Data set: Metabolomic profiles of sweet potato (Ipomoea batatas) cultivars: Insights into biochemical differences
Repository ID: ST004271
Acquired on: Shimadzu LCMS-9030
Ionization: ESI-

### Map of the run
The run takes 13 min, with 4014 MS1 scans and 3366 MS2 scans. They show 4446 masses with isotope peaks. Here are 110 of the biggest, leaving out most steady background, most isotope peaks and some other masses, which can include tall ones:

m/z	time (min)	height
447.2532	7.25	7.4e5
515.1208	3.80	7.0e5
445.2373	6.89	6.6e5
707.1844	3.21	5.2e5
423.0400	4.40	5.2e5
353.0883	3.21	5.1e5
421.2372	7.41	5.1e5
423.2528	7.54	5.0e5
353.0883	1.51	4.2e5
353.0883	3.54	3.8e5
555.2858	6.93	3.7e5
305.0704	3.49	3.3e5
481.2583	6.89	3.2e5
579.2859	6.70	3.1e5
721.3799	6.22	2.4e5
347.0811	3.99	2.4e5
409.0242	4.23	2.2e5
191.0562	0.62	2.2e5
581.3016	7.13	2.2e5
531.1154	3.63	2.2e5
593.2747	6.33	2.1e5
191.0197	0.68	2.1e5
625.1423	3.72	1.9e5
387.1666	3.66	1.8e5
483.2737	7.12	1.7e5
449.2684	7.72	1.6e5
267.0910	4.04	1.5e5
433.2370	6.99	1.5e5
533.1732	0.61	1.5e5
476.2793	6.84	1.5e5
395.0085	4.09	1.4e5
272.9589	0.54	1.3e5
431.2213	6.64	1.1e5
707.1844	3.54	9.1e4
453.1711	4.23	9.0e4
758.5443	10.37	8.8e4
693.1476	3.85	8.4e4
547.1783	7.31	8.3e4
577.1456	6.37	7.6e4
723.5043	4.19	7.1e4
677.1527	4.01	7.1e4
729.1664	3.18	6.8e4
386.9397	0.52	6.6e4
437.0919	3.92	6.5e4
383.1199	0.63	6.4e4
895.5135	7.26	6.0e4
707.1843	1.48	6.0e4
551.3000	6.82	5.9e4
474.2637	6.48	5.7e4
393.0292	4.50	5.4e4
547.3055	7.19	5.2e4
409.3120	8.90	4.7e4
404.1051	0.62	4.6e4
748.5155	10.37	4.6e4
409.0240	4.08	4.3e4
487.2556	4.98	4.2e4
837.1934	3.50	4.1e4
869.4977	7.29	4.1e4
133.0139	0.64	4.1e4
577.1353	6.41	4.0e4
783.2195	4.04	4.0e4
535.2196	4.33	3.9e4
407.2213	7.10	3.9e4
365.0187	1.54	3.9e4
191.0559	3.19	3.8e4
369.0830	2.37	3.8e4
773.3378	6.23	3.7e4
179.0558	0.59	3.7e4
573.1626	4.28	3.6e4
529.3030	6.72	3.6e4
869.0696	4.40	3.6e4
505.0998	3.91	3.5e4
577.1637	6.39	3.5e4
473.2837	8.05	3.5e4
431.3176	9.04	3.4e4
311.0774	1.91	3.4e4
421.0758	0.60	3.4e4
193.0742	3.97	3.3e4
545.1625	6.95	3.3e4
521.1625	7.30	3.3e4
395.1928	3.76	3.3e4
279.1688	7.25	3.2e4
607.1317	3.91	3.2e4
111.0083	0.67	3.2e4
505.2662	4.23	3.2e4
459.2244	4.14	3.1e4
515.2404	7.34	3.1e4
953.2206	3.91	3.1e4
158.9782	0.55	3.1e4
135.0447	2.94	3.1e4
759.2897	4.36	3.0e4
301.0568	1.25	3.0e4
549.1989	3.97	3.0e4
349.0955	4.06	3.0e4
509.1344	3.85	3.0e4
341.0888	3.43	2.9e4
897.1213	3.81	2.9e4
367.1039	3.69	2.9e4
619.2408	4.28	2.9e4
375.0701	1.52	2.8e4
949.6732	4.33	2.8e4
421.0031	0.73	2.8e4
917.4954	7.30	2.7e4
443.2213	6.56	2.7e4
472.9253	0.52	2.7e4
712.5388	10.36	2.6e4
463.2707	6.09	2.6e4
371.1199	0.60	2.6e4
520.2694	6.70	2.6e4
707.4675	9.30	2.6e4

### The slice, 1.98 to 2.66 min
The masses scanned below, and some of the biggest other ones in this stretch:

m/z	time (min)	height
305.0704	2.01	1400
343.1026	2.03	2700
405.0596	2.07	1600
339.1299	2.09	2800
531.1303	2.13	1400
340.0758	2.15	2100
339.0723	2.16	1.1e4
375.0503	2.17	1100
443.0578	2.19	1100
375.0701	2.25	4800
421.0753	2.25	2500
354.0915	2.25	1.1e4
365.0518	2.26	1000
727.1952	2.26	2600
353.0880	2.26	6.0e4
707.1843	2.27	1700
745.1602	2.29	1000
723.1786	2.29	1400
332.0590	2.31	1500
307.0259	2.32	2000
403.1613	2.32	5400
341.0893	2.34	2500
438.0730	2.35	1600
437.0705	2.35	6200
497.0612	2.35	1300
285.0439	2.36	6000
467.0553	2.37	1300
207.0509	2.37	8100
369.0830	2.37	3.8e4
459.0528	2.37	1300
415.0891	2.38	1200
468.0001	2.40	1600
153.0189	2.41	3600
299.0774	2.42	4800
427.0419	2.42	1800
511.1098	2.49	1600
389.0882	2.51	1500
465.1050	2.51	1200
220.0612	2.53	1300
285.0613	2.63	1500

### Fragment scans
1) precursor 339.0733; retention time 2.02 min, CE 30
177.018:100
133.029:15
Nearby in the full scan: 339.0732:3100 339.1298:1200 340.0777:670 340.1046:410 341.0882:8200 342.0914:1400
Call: [M-H]- of C15H16O9; a weak lead is Esculin, O=c1ccc2cc(OC3OC(CO)C(O)C(O)C3O)c(O)cc2o1 or something close to it. Confidence 0.52.
Fragment ions:
177.018 C9H5O4-
133.029 C8H5O2-

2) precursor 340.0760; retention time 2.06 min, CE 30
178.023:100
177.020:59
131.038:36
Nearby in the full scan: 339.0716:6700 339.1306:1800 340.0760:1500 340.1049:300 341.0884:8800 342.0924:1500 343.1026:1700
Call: The ion is C15H15O9-. What was isolated is the M+1 isotope of that ion.

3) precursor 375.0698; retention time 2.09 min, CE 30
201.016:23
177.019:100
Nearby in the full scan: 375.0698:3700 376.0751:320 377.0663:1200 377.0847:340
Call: [M+Na-2H]- of C16H18O9; best candidate, uncertain: Cryptochlorogenic acid, O=C(C=Cc1ccc(O)c(O)c1)OC1C(O)CC(O)(C(=O)O)CC1O. Another ion of the same compound would help confirm this. Confidence 0.54.
Fragment ions:
201.016 C9H6NaO4-
177.019 C9H5O4-

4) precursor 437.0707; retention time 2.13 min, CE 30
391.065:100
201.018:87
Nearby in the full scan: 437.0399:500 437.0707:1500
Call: Ion formula probably C17H18NaO12-. Another ion of the same compound would help confirm this. Confidence 0.84.
Fragment ions:
391.065 C16H16NaO10-

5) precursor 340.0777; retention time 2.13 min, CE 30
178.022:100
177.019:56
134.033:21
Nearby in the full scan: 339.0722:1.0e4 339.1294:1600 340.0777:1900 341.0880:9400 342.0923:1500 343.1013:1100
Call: Ion formula probably C15H15O9-. What was isolated is the M+1 isotope of that ion.

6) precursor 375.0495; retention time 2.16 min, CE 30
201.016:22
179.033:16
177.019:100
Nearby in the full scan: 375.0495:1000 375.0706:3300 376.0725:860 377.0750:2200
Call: Comes out with scan 1, and together they fit one molecule, C15H16O9, as [M-H]- there and [M+Cl]- here. [M+Cl]- of C15H16O9; probably Esculin, O=c1ccc2cc(OC3OC(CO)C(O)C(O)C3O)c(O)cc2o1 or a near isomer. Another ion of the same compound would help confirm this. Confidence 0.89. The spectrum may be mixed.
Fragment ions:
177.019 C9H5O4-

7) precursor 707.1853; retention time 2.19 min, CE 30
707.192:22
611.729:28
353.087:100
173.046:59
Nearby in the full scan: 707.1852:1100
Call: Comes out with scan 3, and together they fit one molecule, C16H18O9, as [M+Na-2H]- there and [2M-H]- here. The ion is then C32H35O18-.
Fragment ions:
353.087 C16H17O9-
173.046 C7H9O5-

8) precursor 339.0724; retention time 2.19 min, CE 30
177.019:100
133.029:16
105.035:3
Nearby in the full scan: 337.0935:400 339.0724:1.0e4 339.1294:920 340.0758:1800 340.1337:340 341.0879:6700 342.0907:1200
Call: [M-H]- of C15H16O9; a weak lead is Esculin, O=c1ccc2cc(OC3OC(CO)C(O)C(O)C3O)c(O)cc2o1 or something close to it. Confidence 0.52.
Fragment ions:
177.019 C9H5O4-
133.029 C8H5O2-

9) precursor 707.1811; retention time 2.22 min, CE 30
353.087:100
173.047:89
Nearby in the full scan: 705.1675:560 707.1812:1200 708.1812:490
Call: Elutes with scan 3, and together they fit one molecule, C16H18O9, as [M+Na-2H]- there and [2M-H]- here. That would make the ion C32H35O18-.
Fragment ions:
353.087 C16H17O9-

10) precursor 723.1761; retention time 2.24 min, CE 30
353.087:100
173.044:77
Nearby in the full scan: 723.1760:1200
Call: Ion C32H35O19-, likely [M+HCOO]- of C31H34O17; structure open. Confidence 0.79.
Fragment ions:
353.087 C16H17O9-

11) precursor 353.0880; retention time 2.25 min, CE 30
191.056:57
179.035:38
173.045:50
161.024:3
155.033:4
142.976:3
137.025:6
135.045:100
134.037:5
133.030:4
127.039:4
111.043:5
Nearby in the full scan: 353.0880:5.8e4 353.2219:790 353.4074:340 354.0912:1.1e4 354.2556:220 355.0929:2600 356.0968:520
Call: The ion is C16H17O9-. Confidence 1.00.
Fragment ions:
191.056 C7H11O6-
179.035 C9H7O4-
173.045 C7H9O5-
137.025 C7H5O3-
135.045 C8H7O2-
127.039 C6H7O3-

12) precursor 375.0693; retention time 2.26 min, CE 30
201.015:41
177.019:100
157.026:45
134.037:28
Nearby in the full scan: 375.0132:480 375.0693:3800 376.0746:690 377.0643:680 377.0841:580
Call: [M+Na-2H]- of C16H18O9; best candidate, uncertain: Cryptochlorogenic acid, O=C(C=Cc1ccc(O)c(O)c1)OC1C(O)CC(O)(C(=O)O)CC1O. Another ion of the same compound would help confirm this. Confidence 0.54.
Fragment ions:
177.019 C9H5O4-
157.026 C8H6NaO2-
134.037 C8H6O2-•

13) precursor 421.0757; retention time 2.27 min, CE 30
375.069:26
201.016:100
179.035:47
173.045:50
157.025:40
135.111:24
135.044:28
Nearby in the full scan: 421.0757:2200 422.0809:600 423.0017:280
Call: Ion formula probably C17H18NaO11-. Another ion of the same compound would help confirm this. Confidence 0.76.
Fragment ions:
375.069 C16H16NaO9-
201.016 C9H6NaO4-
179.035 C9H7O4-
173.045 C7H9O5-

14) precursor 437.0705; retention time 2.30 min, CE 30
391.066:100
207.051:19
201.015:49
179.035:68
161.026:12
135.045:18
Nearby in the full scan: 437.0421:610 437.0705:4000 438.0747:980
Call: The ion is C17H18NaO12-. Another ion of the same compound would help confirm this. Confidence 0.98.
Fragment ions:
391.066 C16H16NaO10-
207.051 C7H11O7-
179.035 C9H7O4-
135.045 C8H7O2-

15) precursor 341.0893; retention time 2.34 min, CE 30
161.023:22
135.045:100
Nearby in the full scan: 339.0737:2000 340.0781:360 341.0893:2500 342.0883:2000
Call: Ion C15H17O9-, likely [M-H]- of C15H18O9; structure open. Confidence 0.99.
Chance of each structure for C15H18O9 [M-H]-:
22% Caffeic acid hexoside, O=C(C=Cc1ccc(O)c(O)c1)OC1OC(CO)C(O)C(O)C1O
8% O=CC(OC(=O)C=Cc1ccc(O)c(O)c1)C(O)C(O)C(O)CO
70% not listed
Fragment ions:
135.045 C8H7O2-

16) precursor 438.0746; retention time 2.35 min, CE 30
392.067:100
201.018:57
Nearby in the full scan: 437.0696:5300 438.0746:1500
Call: Ion formula probably C19H17N3NaO6S-. Another ion of the same compound would help confirm this. Confidence 0.82.
Fragment ions:
392.067 C18H15N3NaO4S-

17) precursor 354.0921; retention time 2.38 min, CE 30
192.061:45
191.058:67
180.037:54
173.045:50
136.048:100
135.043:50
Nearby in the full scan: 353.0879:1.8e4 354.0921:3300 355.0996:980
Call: The ion is C16H17O9-. What was isolated is the M+1 isotope of that ion.

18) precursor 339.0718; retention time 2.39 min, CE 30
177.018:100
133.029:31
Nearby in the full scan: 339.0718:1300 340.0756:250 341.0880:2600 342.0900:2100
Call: [M-H]- of C15H16O9; a weak lead is Esculin, O=c1ccc2cc(OC3OC(CO)C(O)C(O)C3O)c(O)cc2o1 or something close to it. Confidence 0.52.
Fragment ions:
177.018 C9H5O4-
133.029 C8H5O2-

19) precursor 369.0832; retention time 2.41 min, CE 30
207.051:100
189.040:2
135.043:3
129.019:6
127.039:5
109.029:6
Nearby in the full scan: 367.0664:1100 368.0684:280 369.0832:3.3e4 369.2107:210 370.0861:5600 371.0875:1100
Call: Ion C16H17O10-, likely [M-H]- of C16H18O10; structure open. Confidence 1.00.
Chance of each structure for C16H18O10 [M-H]-:
13% O=C(C=Cc1ccc(O)c(O)c1)OC1CC(O)(C(=O)O)C(O)C(O)C1O
6% O=C(C=Cc1ccc(O)c(O)c1)OC1C(O)C(O)CC(O)(C(=O)O)C1O (in silico)
81% not listed
Fragment ions:
207.051 C7H11O7-
129.019 C5H5O4-
109.029 C6H5O2-

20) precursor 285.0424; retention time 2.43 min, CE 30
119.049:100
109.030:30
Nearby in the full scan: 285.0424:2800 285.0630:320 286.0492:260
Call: Ion formula probably C15H9O6-. Possibly formed in the source.

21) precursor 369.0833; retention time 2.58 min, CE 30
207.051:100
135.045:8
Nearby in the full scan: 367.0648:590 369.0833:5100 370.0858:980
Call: Ion C16H17O10-, likely [M-H]- of C16H18O10; structure open. Confidence 0.82.
Chance of each structure for C16H18O10 [M-H]-:
21% O=C(C=Cc1ccc(O)c(O)c1)OC1CC(O)(C(=O)O)C(O)C(O)C1O
9% O=C(C=Cc1ccc(O)c(O)c1)OC1C(O)C(O)CC(O)(C(=O)O)C1O (in silico)
70% not listed
Fragment ions:
207.051 C7H11O7-
135.045 C8H7O2-

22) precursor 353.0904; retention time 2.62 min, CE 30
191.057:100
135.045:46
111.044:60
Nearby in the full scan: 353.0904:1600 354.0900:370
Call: The ion is C16H17O9-. This scan alone may not settle the call. Confidence 0.97.
Fragment ions:
135.045 C8H7O2-
111.044 C6H7O2-

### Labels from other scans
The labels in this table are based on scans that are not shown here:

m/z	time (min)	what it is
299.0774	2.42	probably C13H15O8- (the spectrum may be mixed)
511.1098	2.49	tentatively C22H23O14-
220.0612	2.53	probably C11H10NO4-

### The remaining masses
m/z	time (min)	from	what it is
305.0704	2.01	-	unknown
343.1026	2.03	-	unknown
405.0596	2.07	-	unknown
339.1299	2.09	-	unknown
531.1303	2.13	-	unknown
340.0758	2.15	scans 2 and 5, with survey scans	probably an isotope peak of 339.0723
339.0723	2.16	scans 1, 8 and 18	tentatively Esculin or an isomer, C15H16O9 [M-H]-
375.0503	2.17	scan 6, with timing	probably [M+Cl]- of the molecule that gives 339.0723 (tentatively Esculin or an isomer)
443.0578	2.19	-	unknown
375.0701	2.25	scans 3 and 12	tentatively Cryptochlorogenic acid, C16H18O9 [M+Na-2H]-
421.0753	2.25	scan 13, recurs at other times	tentatively C17H18NaO11- (perhaps background, or a peak's tail)
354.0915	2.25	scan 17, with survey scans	probably an isotope peak of 353.0880
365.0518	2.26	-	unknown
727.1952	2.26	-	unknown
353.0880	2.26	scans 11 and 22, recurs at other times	C16H17O9- (perhaps background, or a peak's tail)
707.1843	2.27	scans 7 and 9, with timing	probably [2M-H]- of the molecule that gives 375.0701 (tentatively Cryptochlorogenic acid)
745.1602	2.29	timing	probably [M-H+HCOONa]- of the molecule that gives 723.1786 (C31H34O17)
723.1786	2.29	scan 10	probably C31H34O17 [M+HCOO]-
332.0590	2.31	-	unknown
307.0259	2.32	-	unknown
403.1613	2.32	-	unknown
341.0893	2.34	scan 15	probably C15H18O9 [M-H]-
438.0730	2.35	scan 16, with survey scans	probably an isotope peak of 437.0705, and not the ion that its scan alone suggests
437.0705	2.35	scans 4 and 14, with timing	probably [M-H+HCOONa]- of the molecule that gives 369.0830 (C16H18O10)
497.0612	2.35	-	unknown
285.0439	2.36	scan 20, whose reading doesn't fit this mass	unknown
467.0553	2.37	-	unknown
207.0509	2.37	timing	probably an in-source fragment of the molecule that gives 369.0830 (C16H18O10)
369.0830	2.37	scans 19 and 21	probably C16H18O10 [M-H]-
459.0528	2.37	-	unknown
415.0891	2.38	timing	probably [M+HCOO]- of the molecule that gives 369.0830 (C16H18O10)
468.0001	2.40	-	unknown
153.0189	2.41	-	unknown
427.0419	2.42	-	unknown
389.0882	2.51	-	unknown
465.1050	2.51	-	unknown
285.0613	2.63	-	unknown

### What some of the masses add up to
- At 2.16 min, 2 masses probably come from one molecule, tentatively Esculin or an isomer (C15H16O9): 339.0723 [M-H]- and 375.0503 [M+Cl]-.
- At 2.25 min, 2 masses probably come from one molecule, tentatively Cryptochlorogenic acid (C16H18O9): 375.0701 [M+Na-2H]- and 707.1843 [2M-H]-.
- At 2.29 min, 2 masses probably come from one molecule, C31H34O17: 723.1786 [M+HCOO]- and 745.1602 [M-H+HCOONa]-.
- At 2.37 min, 4 masses probably come from one molecule, C16H18O10: 369.0830 [M-H]-, 415.0891 [M+HCOO]-, 437.0705 [M-H+HCOONa]- and 207.0509 fragment.